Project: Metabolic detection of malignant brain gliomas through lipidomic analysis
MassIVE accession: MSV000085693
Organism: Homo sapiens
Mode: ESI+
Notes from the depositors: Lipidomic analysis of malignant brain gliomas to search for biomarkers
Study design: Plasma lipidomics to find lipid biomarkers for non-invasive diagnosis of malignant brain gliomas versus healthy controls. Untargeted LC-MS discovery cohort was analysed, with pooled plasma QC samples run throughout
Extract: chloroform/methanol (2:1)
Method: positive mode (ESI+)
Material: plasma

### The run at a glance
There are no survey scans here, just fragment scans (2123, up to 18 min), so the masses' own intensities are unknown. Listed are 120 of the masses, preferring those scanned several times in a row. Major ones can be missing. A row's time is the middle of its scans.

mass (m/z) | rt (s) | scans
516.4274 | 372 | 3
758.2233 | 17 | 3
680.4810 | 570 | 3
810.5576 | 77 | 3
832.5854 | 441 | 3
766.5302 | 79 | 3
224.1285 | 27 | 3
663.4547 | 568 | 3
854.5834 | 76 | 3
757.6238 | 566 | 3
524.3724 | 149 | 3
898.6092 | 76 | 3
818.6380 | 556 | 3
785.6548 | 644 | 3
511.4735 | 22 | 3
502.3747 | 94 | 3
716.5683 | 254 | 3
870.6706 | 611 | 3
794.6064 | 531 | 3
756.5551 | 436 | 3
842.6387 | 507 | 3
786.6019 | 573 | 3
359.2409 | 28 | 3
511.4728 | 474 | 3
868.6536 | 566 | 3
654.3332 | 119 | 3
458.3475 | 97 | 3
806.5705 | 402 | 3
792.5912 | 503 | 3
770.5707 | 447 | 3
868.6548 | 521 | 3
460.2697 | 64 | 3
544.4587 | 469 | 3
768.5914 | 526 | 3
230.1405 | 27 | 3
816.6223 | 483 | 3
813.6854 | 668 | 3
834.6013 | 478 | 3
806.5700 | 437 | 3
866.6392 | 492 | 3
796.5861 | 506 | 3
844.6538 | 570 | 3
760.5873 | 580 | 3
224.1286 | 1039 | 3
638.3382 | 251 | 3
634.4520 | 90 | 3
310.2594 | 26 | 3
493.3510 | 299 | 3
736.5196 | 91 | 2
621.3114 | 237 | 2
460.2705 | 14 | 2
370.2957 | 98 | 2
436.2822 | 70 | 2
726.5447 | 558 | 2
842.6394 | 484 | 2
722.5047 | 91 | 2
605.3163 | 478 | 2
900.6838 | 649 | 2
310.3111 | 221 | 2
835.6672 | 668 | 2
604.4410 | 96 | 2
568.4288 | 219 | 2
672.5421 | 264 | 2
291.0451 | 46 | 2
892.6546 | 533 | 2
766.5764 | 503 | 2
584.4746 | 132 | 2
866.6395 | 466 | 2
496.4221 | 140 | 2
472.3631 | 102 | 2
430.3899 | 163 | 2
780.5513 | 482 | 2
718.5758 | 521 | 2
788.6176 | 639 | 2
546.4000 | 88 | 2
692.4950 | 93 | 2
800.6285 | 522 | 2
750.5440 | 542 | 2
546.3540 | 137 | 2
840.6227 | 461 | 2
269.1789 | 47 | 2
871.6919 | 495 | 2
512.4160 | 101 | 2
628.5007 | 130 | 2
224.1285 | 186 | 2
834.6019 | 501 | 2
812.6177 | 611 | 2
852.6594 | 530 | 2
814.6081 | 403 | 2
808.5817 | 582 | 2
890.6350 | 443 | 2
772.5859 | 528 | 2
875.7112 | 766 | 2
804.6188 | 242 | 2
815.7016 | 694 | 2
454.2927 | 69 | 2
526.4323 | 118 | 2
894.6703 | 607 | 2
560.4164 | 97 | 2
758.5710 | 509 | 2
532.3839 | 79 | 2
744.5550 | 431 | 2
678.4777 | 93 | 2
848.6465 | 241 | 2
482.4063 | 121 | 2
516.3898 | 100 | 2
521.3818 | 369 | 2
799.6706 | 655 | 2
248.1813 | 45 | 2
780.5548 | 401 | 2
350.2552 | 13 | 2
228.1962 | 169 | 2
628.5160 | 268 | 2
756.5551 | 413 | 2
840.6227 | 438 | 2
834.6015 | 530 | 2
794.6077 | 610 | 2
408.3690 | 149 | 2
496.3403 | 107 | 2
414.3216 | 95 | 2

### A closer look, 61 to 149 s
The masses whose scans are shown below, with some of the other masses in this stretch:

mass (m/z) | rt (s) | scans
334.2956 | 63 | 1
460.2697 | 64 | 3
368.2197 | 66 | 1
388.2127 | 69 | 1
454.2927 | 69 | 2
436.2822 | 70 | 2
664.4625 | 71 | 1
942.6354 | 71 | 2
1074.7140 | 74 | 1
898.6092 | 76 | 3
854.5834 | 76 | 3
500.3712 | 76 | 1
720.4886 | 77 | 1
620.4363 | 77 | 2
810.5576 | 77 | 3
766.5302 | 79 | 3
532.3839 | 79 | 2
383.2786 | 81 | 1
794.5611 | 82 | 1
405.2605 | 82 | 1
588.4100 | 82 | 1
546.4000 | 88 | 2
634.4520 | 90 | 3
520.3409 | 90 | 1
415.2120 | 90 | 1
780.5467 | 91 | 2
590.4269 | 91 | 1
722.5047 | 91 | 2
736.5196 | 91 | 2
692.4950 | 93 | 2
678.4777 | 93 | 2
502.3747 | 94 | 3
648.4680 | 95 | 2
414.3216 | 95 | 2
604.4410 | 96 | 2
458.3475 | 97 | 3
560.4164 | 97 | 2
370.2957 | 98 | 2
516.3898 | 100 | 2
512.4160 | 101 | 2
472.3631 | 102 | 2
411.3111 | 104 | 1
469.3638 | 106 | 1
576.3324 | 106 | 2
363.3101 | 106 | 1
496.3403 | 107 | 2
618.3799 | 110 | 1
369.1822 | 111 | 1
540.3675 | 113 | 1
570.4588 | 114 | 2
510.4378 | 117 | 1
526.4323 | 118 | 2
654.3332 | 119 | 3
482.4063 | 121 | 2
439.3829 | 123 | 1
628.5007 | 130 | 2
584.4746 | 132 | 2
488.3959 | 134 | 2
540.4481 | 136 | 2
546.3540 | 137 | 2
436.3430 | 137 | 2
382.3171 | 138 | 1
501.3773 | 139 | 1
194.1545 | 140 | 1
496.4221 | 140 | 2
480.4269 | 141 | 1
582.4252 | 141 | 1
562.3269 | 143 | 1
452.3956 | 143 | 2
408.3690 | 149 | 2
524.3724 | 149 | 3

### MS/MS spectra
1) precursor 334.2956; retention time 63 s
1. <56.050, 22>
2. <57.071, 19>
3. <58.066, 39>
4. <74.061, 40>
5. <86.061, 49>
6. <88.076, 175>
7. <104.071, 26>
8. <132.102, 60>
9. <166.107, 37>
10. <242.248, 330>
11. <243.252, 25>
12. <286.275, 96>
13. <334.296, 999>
Likely formula C18H39NO4 ([M+H]+, ion C18H40NO4+). (p = 0.93).
Peak assignments:
m/z 56.050 C3H6N+
m/z 57.071 C4H9+
m/z 58.066 C3H8N+
m/z 74.061 C3H8NO+
m/z 86.061 C4H8NO+
m/z 88.076 C4H10NO+
m/z 104.071 C4H10NO2+
m/z 132.102 C6H14NO2+
m/z 166.107 C6H16NO4+
m/z 286.275 C17H36NO2+
m/z 334.296 precursor
Candidates for C18H39NO4 [M+H]+, with the chance of each:
CCCCCCCCCCCC[N+]([O-])(CCO)CCOCCO (in silico) 0.12
3-[2,3-dihydroxypropyl(dodecyl)amino]propane-1,2-diol, CCCCCCCCCCCCN(CC(O)CO)CC(O)CO 0.11
none of these 0.77

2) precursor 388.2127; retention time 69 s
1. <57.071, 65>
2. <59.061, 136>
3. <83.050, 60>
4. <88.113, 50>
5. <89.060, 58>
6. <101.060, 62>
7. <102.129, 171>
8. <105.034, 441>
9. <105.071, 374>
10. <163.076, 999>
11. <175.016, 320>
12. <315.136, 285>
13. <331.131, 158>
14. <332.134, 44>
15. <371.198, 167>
Likely formula C22H26O5 ([M+NH4]+, ion C22H30NO5+). (p = 0.89).
Peak assignments:
m/z 57.071 C4H9+
m/z 83.050 C5H7O+
m/z 101.060 C5H9O2+
m/z 105.034 C7H5O+
m/z 105.071 C8H9+
m/z 163.076 C10H11O2+

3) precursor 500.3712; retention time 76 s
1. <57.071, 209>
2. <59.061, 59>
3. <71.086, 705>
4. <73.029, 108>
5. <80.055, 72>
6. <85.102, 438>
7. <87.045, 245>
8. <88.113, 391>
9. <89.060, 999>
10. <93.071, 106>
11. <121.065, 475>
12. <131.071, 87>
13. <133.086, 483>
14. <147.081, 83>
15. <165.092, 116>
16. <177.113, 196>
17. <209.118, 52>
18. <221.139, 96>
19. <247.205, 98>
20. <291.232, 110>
Small ions: 133.086 C6H13O3+, 131.071 C6H11O3+, 121.065 C8H9O+, 93.071 C7H9+, 89.060 C4H9O2+, 88.113 C5H14N+, 87.045 C4H7O2+, 85.102 C6H13+, 73.029 C3H5O2+, 71.086 C5H11+, 59.061 C2H7N2+.

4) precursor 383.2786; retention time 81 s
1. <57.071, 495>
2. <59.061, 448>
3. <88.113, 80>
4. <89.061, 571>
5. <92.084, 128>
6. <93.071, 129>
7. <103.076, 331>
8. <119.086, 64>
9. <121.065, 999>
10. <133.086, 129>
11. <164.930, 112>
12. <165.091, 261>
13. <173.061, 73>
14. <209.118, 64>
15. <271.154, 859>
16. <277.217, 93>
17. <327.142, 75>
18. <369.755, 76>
[M+H]+ of C22H38O5, probably Triton X-45(n=4), CC(C)(C)CC(C)(C)c1ccc(OCCOCCOCCOCCO)cc1. (p = 0.74). Class: Benzene and substituted derivatives.
Peak assignments:
m/z 57.071 C4H9+ (piece *C(C)(C)C)
m/z 93.071 C7H9+
m/z 103.076 C5H11O2+
m/z 119.086 C9H11+
m/z 121.065 C8H9O+
m/z 165.091 C10H13O2+
m/z 173.061 C11H9O2+
m/z 209.118 C12H17O3+
m/z 277.217 C18H29O2+ (piece *CCOCCOc1ccc(C(C)(C)CC(C)(C)C)cc1)
Candidates for C22H38O5 [M+H]+, with the chance of each:
Triton X-45(n=4), CC(C)(C)CC(C)(C)c1ccc(OCCOCCOCCOCCO)cc1 0.74
none of these 0.26

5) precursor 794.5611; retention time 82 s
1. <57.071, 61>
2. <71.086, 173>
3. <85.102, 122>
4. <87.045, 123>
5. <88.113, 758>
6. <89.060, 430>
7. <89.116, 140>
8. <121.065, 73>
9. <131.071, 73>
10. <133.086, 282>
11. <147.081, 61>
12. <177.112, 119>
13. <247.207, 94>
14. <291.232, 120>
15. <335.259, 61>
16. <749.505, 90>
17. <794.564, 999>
Neutral losses: C2H7N to 749.505. Small ions: 131.071 C6H11O3+, 121.065 C8H9O+, 89.060 C4H9O2+, 88.113 C5H14N+, 87.045 C4H7O2+, 85.102 C6H13+, 71.086 C5H11+, 57.071 C4H9+.

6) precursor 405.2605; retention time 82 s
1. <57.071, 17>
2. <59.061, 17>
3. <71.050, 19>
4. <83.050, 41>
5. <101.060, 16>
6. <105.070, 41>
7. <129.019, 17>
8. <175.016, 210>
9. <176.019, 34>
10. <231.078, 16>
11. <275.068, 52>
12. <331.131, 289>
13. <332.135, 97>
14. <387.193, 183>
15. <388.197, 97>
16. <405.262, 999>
Appears at about the same time as scan 4, and together they fit one molecule, C22H38O5, as [M+H]+ there and [M+Na]+ here. That would make the ion C22H38NaO5+.

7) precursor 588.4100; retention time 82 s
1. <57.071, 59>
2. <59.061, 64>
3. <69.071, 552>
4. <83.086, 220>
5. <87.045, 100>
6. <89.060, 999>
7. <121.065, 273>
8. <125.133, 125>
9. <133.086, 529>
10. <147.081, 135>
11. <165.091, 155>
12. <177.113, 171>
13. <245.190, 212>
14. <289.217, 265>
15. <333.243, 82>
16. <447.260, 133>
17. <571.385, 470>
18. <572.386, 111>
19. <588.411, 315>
Neutral losses: NH3 to 571.385. Small ions: 133.086 C6H13O3+, 125.133 C9H17+, 121.065 C8H9O+, 89.060 C4H9O2+, 87.045 C4H7O2+, 83.086 C6H11+, 69.071 C5H9+, 57.071 C4H9+.

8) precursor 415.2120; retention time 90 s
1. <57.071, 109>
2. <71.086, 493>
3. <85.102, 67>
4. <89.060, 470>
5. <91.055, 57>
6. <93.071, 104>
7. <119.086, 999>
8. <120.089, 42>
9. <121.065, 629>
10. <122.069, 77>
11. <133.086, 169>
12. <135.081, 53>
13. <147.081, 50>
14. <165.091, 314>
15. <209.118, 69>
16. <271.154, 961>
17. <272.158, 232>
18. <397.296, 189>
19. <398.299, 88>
Likely formula C24H30O6 ([M+H]+, ion C24H31O6+). A better scan would help confirm this. (p = 0.77).
Peak assignments:
m/z 57.071 C4H9+
m/z 71.086 C5H11+
m/z 85.102 C6H13+
m/z 91.055 C7H7+
m/z 93.071 C7H9+
m/z 119.086 C9H11+
m/z 121.065 C8H9O+
m/z 135.081 C9H11O+
m/z 147.081 C10H11O+
m/z 165.091 C10H13O2+
m/z 209.118 C12H17O3+
m/z 271.154 C14H23O5+

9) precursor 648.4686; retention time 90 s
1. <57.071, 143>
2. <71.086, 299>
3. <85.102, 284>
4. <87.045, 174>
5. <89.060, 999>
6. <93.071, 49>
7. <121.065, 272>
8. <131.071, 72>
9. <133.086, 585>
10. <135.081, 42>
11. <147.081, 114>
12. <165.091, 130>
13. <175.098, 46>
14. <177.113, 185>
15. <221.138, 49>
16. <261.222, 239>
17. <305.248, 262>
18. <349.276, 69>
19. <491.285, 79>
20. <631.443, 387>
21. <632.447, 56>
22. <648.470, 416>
Level 3: related to the [M+NH4]+ ion of Nonoxynol-9, CCCCCCCCCc1ccc(OCCOCCOCCOCCOCCOCCOCCOCCOCCO)cc1, with +CH2 (+14.0157 Da). Likely C34H62O10, observed as [M+NH4]+. Reads as one more CH2 (methylated form or homolog).
Peak assignments:
m/z 57.071 C4H9+
m/z 71.086 C5H11+
m/z 85.102 C6H13+
m/z 87.045 C4H7O2+
m/z 93.071 C7H9+
m/z 121.065 C8H9O+
m/z 131.071 C6H11O3+
m/z 135.081 C9H11O+
m/z 147.081 C10H11O+
m/z 165.091 C10H13O2+
m/z 175.098 C8H15O4+
m/z 261.222 C18H29O+
m/z 305.248 C20H33O2+
m/z 349.276 C22H37O3+
m/z 631.443 C34H63O10+
m/z 648.470 precursor

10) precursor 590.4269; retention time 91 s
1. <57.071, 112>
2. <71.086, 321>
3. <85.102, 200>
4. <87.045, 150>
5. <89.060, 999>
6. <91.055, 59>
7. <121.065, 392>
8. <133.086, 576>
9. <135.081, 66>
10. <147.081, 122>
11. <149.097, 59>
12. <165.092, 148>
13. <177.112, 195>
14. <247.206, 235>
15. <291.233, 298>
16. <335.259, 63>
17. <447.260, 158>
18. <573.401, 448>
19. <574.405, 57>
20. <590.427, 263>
[M+NH4]+ of C31H56O9; a weak lead is CCCCCCCCCc1ccc(OCCOCCOCCOCCOCCOCCOCCOCCO)cc1 or something close to it. (p = 0.53). Class: Phenol ethers.
Peak assignments:
m/z 57.071 C4H9+
m/z 71.086 C5H11+
m/z 85.102 C6H13+
m/z 87.045 C4H7O2+
m/z 91.055 C7H7+
m/z 121.065 C8H9O+
m/z 135.081 C9H11O+
m/z 147.081 C10H11O+
m/z 149.097 C10H13O+
m/z 165.092 C10H13O2+
m/z 247.206 C17H27O+
m/z 291.233 C19H31O2+
m/z 447.260 C22H39O9+
m/z 573.401 C31H57O9+
m/z 590.427 precursor
Candidates for C31H56O9 [M+NH4]+, with the chance of each:
CCCCCCCCCc1ccc(OCCOCCOCCOCCOCCOCCOCCOCCO)cc1 0.42
CCCCCCC(C)(C)c1ccc(OCCOCCOCCOCCOCCOCCOCCOCCO)cc1 0.07
CCC(C)CCC(CC)c1ccc(OCCOCCOCCOCCOCCOCCOCCOCCO)cc1 0.03
none of these 0.48

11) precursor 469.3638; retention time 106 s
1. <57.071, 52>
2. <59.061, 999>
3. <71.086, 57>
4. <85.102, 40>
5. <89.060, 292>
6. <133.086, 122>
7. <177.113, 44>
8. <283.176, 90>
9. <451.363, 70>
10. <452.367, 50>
Tentative composition C26H49N2O5+. This ion alone may not settle the call. (p = 0.88).
Peak assignments:
m/z 57.071 C4H9+
m/z 59.061 C2H7N2+
m/z 71.086 C5H11+
m/z 85.102 C6H13+

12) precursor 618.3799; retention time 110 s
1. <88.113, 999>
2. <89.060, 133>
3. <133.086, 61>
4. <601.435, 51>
Small ions: 133.086 C6H13O3+, 89.060 C4H9O2+, 88.113 C5H14N+. Tentative formulas, best first: C38H52NO6+ 0.60.

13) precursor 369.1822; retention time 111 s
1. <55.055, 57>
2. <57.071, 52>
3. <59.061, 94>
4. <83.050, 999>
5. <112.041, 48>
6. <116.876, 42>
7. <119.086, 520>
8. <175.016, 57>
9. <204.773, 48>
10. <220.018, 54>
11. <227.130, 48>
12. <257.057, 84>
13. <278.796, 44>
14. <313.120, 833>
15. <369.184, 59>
Neutral losses: C4H8 to 313.120. Small ions: 119.086 C9H11+, 83.050 C5H7O+, 59.061 C2H7N2+. Tentative formulas, best first: C21H25N2O4+ 0.48.

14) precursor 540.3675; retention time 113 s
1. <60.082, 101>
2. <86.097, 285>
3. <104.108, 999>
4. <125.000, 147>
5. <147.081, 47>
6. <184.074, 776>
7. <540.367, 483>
Likely formula C26H54NO8P ([M+H]+, ion C26H55NO8P+). (p = 0.95). Class: Glycerophospholipids.
Peak assignments:
m/z 60.082 C3H10N+
m/z 86.097 C5H12N+
m/z 104.108 C5H14NO+
m/z 125.000 C2H6O4P+
m/z 147.081 C10H11O+
m/z 184.074 C5H15NO4P+
m/z 540.367 precursor

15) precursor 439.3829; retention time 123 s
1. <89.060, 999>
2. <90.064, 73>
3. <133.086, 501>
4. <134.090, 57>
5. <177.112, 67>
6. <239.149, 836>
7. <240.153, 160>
Likely formula C23H48O6 ([M+NH4]+, ion C23H52NO6+). (p = 0.92) Class: Organooxygen compounds. The selected precursor is its M+1 isotope peak.

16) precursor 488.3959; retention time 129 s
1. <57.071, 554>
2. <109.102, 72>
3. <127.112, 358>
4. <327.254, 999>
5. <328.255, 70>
Tentative composition C27H54NO6+.
Peak assignments:
m/z 57.071 C4H9+
m/z 109.102 C8H13+
m/z 127.112 C8H15O+
m/z 327.254 C19H35O4+

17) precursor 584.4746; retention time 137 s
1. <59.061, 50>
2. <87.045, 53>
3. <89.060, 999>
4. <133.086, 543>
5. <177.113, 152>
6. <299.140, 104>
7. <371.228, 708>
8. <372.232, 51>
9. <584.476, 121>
[M+NH4]+ of C30H62O9; a weak lead is CCCCCCCCCCCCCCOCCOCCOCCOCCOCCOCCOCCOCCO or something close to it. (p = 0.59). Class: Organooxygen compounds.
Peak assignments:
m/z 87.045 C4H7O2+
m/z 89.060 C4H9O2+
m/z 133.086 C6H13O3+
m/z 177.113 C8H17O4+
m/z 371.228 C16H35O9+
m/z 584.476 precursor

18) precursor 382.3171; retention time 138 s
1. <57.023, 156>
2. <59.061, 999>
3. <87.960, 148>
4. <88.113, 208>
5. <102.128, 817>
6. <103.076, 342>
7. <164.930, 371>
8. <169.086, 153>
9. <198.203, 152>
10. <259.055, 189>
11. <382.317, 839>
Small ions: 103.076 C5H11O2+, 102.128 C6H16N+, 88.113 C5H14N+, 59.061 C2H7N2+.

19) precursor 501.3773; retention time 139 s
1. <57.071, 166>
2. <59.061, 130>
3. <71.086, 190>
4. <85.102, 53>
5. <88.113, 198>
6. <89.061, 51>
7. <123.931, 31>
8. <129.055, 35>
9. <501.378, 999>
Likely formula C26H54O7 ([M+Na]+, ion C26H54NaO7+). This ion alone may not settle the call. (p = 0.85).
Peak assignments:
m/z 57.071 C4H9+
m/z 71.086 C5H11+
m/z 85.102 C6H13+
m/z 129.055 C6H9O3+
m/z 501.378 precursor

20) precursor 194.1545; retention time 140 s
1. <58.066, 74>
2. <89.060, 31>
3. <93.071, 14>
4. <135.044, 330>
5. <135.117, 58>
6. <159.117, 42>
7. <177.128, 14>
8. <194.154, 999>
Likely formula C12H19NO ([M+H]+, ion C12H20NO+).

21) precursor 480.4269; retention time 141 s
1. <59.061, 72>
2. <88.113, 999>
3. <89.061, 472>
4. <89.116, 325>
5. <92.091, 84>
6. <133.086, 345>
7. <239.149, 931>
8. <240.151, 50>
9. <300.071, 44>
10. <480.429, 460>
Tentative composition C26H58NO6+. (p = 0.80).
Peak assignments:
m/z 239.149 C10H23O6+
m/z 480.429 precursor

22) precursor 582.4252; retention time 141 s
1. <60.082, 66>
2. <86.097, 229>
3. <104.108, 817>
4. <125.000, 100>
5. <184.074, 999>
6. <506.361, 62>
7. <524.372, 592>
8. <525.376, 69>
Small ions: 104.108 C5H14NO+, 86.097 C5H12N+, 60.082 C3H10N+.

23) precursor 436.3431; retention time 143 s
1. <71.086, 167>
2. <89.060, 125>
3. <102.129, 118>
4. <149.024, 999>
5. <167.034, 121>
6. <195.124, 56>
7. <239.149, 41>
Likely formula C26H42O4 ([M+NH4]+, ion C26H46NO4+). (p = 0.89). Class: Benzene and substituted derivatives.
Peak assignments:
m/z 71.086 C5H11+
m/z 149.024 C8H5O3+
m/z 167.034 C8H7O4+
Candidates for C26H42O4 [M+NH4]+, with the chance of each:
Dinonyl phthalate, CCCCCCCCCOC(=O)c1ccccc1C(=O)OCCCCCCCCC 0.11
Octyl decyl phthalate, CCCCCCCCCCOC(=O)c1ccccc1C(=O)OCCCCCCCC 0.05
1-O-heptyl 2-O-undecyl benzene-1,2-dicarboxylate, CCCCCCCCCCCOC(=O)c1ccccc1C(=O)OCCCCCCC 0.04
bis(2-ethylheptyl) benzene-1,2-dicarboxylate, CCCCCC(CC)COC(=O)c1ccccc1C(=O)OCC(CC)CCCCC 0.03
none of these 0.77

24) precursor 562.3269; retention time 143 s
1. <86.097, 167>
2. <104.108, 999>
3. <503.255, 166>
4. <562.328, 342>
Tentatively the lipid LPC 18:0 (C26H54NO7P, [M+K]+). (p = 0.56).
Peak assignments:
m/z 86.097 C5H12N+
m/z 104.108 C5H14NO+
m/z 503.255 C23H45KO7P+
m/z 562.328 precursor

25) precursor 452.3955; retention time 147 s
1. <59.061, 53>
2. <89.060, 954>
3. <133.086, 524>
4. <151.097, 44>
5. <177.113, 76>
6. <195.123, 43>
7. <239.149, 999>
Likely CCCCCCCCCCCCCCOCCOCCOCCOCCOCCO or a close isomer (C24H50O6, [M+NH4]+). (p = 0.75). Class: Organooxygen compounds.
Peak assignments:
m/z 151.097 C6H15O4+
m/z 195.123 C8H19O5+
m/z 239.149 C10H23O6+

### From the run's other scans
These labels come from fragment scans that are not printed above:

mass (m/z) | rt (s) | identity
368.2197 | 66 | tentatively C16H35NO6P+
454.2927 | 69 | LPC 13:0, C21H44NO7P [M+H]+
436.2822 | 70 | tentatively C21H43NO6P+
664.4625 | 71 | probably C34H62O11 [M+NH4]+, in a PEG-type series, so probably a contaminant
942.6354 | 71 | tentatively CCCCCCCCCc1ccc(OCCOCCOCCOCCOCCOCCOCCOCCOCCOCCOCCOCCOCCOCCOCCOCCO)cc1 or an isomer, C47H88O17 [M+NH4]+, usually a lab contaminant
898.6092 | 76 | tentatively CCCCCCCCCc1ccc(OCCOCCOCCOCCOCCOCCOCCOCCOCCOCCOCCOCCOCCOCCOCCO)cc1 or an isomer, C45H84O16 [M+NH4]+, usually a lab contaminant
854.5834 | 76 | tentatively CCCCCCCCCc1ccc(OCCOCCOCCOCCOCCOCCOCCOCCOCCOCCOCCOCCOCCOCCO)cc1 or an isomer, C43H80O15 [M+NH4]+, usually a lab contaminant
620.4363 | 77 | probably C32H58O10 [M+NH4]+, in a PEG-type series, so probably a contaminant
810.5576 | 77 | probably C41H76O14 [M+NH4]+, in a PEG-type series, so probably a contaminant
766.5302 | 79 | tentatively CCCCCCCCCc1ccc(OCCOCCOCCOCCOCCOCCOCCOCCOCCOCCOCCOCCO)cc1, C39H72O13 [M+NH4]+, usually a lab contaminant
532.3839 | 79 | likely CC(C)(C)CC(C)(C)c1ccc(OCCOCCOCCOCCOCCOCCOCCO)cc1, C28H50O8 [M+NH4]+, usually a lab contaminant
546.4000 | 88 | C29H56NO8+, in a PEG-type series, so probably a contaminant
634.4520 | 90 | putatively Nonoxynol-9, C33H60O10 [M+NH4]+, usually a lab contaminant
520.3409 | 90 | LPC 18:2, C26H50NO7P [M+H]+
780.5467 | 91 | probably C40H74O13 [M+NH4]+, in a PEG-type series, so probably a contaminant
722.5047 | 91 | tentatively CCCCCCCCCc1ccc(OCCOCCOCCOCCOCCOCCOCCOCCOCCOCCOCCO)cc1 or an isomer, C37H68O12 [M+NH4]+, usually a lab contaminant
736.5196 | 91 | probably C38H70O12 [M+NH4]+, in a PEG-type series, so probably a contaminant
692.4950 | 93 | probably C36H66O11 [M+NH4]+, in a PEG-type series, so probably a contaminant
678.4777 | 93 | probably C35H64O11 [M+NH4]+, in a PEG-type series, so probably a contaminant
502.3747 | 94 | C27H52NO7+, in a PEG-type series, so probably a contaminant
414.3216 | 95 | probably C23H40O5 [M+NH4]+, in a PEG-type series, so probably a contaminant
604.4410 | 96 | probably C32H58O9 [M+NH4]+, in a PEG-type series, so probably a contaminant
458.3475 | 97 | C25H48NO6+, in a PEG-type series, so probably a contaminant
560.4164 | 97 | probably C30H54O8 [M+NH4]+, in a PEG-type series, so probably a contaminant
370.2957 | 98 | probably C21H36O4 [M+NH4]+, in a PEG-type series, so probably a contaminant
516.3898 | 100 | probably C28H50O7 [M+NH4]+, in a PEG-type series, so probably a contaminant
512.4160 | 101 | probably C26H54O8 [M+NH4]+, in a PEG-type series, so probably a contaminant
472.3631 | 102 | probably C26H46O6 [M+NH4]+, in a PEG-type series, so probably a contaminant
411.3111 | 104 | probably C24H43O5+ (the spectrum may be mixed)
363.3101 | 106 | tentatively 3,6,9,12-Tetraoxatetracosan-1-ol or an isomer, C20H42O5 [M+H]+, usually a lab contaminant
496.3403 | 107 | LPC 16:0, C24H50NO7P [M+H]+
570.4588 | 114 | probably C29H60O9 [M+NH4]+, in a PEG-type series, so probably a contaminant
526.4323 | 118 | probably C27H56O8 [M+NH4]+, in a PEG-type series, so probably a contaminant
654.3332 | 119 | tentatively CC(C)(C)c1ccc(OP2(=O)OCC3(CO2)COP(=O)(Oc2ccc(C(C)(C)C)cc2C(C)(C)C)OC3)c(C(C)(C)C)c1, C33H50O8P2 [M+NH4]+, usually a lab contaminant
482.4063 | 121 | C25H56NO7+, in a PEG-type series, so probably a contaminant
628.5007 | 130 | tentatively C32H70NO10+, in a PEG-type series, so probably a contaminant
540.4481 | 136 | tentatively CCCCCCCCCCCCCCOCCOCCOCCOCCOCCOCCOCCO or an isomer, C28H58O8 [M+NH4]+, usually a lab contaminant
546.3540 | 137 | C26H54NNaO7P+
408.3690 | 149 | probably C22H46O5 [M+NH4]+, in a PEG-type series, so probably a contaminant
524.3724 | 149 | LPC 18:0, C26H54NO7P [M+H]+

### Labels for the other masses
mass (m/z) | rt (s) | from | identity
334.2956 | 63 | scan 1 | probably C18H39NO4 [M+H]+
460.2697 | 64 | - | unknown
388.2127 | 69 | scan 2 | probably C22H26O5 [M+NH4]+
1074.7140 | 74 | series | likely an ethoxylated polymer, one of a series with steps of C2H4O
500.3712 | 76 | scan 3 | unknown
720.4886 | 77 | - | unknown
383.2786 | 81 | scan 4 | likely Triton X-45(n=4), C22H38O5 [M+H]+, usually a lab contaminant
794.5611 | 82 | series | likely an ethoxylated polymer, one of a series with steps of C2H4O
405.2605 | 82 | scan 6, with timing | probably [M+Na]+ of the molecule that gives 383.2786 (likely Triton X-45(n=4)), usually a lab contaminant
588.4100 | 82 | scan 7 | unknown
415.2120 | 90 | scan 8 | probably C24H30O6 [M+H]+
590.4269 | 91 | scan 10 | tentatively CCCCCCCCCc1ccc(OCCOCCOCCOCCOCCOCCOCCOCCO)cc1 or an isomer, C31H56O9 [M+NH4]+, usually a lab contaminant
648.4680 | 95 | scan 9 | probably C34H62O10 [M+NH4]+, in a PEG-type series, so probably a contaminant
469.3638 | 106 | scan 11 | tentatively C26H49N2O5+
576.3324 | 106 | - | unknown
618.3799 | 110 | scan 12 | unknown
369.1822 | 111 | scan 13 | unknown
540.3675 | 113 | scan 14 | probably C26H54NO8P [M+H]+
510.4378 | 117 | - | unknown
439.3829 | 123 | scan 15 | perhaps an isotope peak of C23H52NO6+
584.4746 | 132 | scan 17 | tentatively CCCCCCCCCCCCCCOCCOCCOCCOCCOCCOCCOCCOCCO or an isomer, C30H62O9 [M+NH4]+, usually a lab contaminant
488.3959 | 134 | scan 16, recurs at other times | tentatively C27H54NO6+ (perhaps background, or a peak's tail)
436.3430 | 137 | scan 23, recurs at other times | probably C26H42O4 [M+NH4]+ (perhaps background, or a peak's tail)
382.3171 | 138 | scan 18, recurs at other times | unknown (perhaps background, or a peak's tail)
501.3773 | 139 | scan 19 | probably C26H54O7 [M+Na]+
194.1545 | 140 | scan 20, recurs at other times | probably C12H19NO [M+H]+ (perhaps background, or a peak's tail)
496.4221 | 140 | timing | probably [M+NH4]+ of the molecule that gives 501.3773 (C26H54O7)
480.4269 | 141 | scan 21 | tentatively C26H58NO6+
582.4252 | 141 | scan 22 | unknown
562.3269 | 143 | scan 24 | tentatively LPC 18:0, C26H54NO7P [M+K]+
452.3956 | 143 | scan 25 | likely CCCCCCCCCCCCCCOCCOCCOCCOCCOCCO or an isomer, C24H50O6 [M+NH4]+, usually a lab contaminant

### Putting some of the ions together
- At 81 s, 2 masses probably come from one molecule, likely Triton X-45(n=4) (C22H38O5), usually a lab contaminant: 383.2786 [M+H]+ and 405.2605 [M+Na]+.
- At 139 s, 2 masses probably come from one molecule, C26H54O7: 501.3773 [M+Na]+ and 496.4221 [M+NH4]+.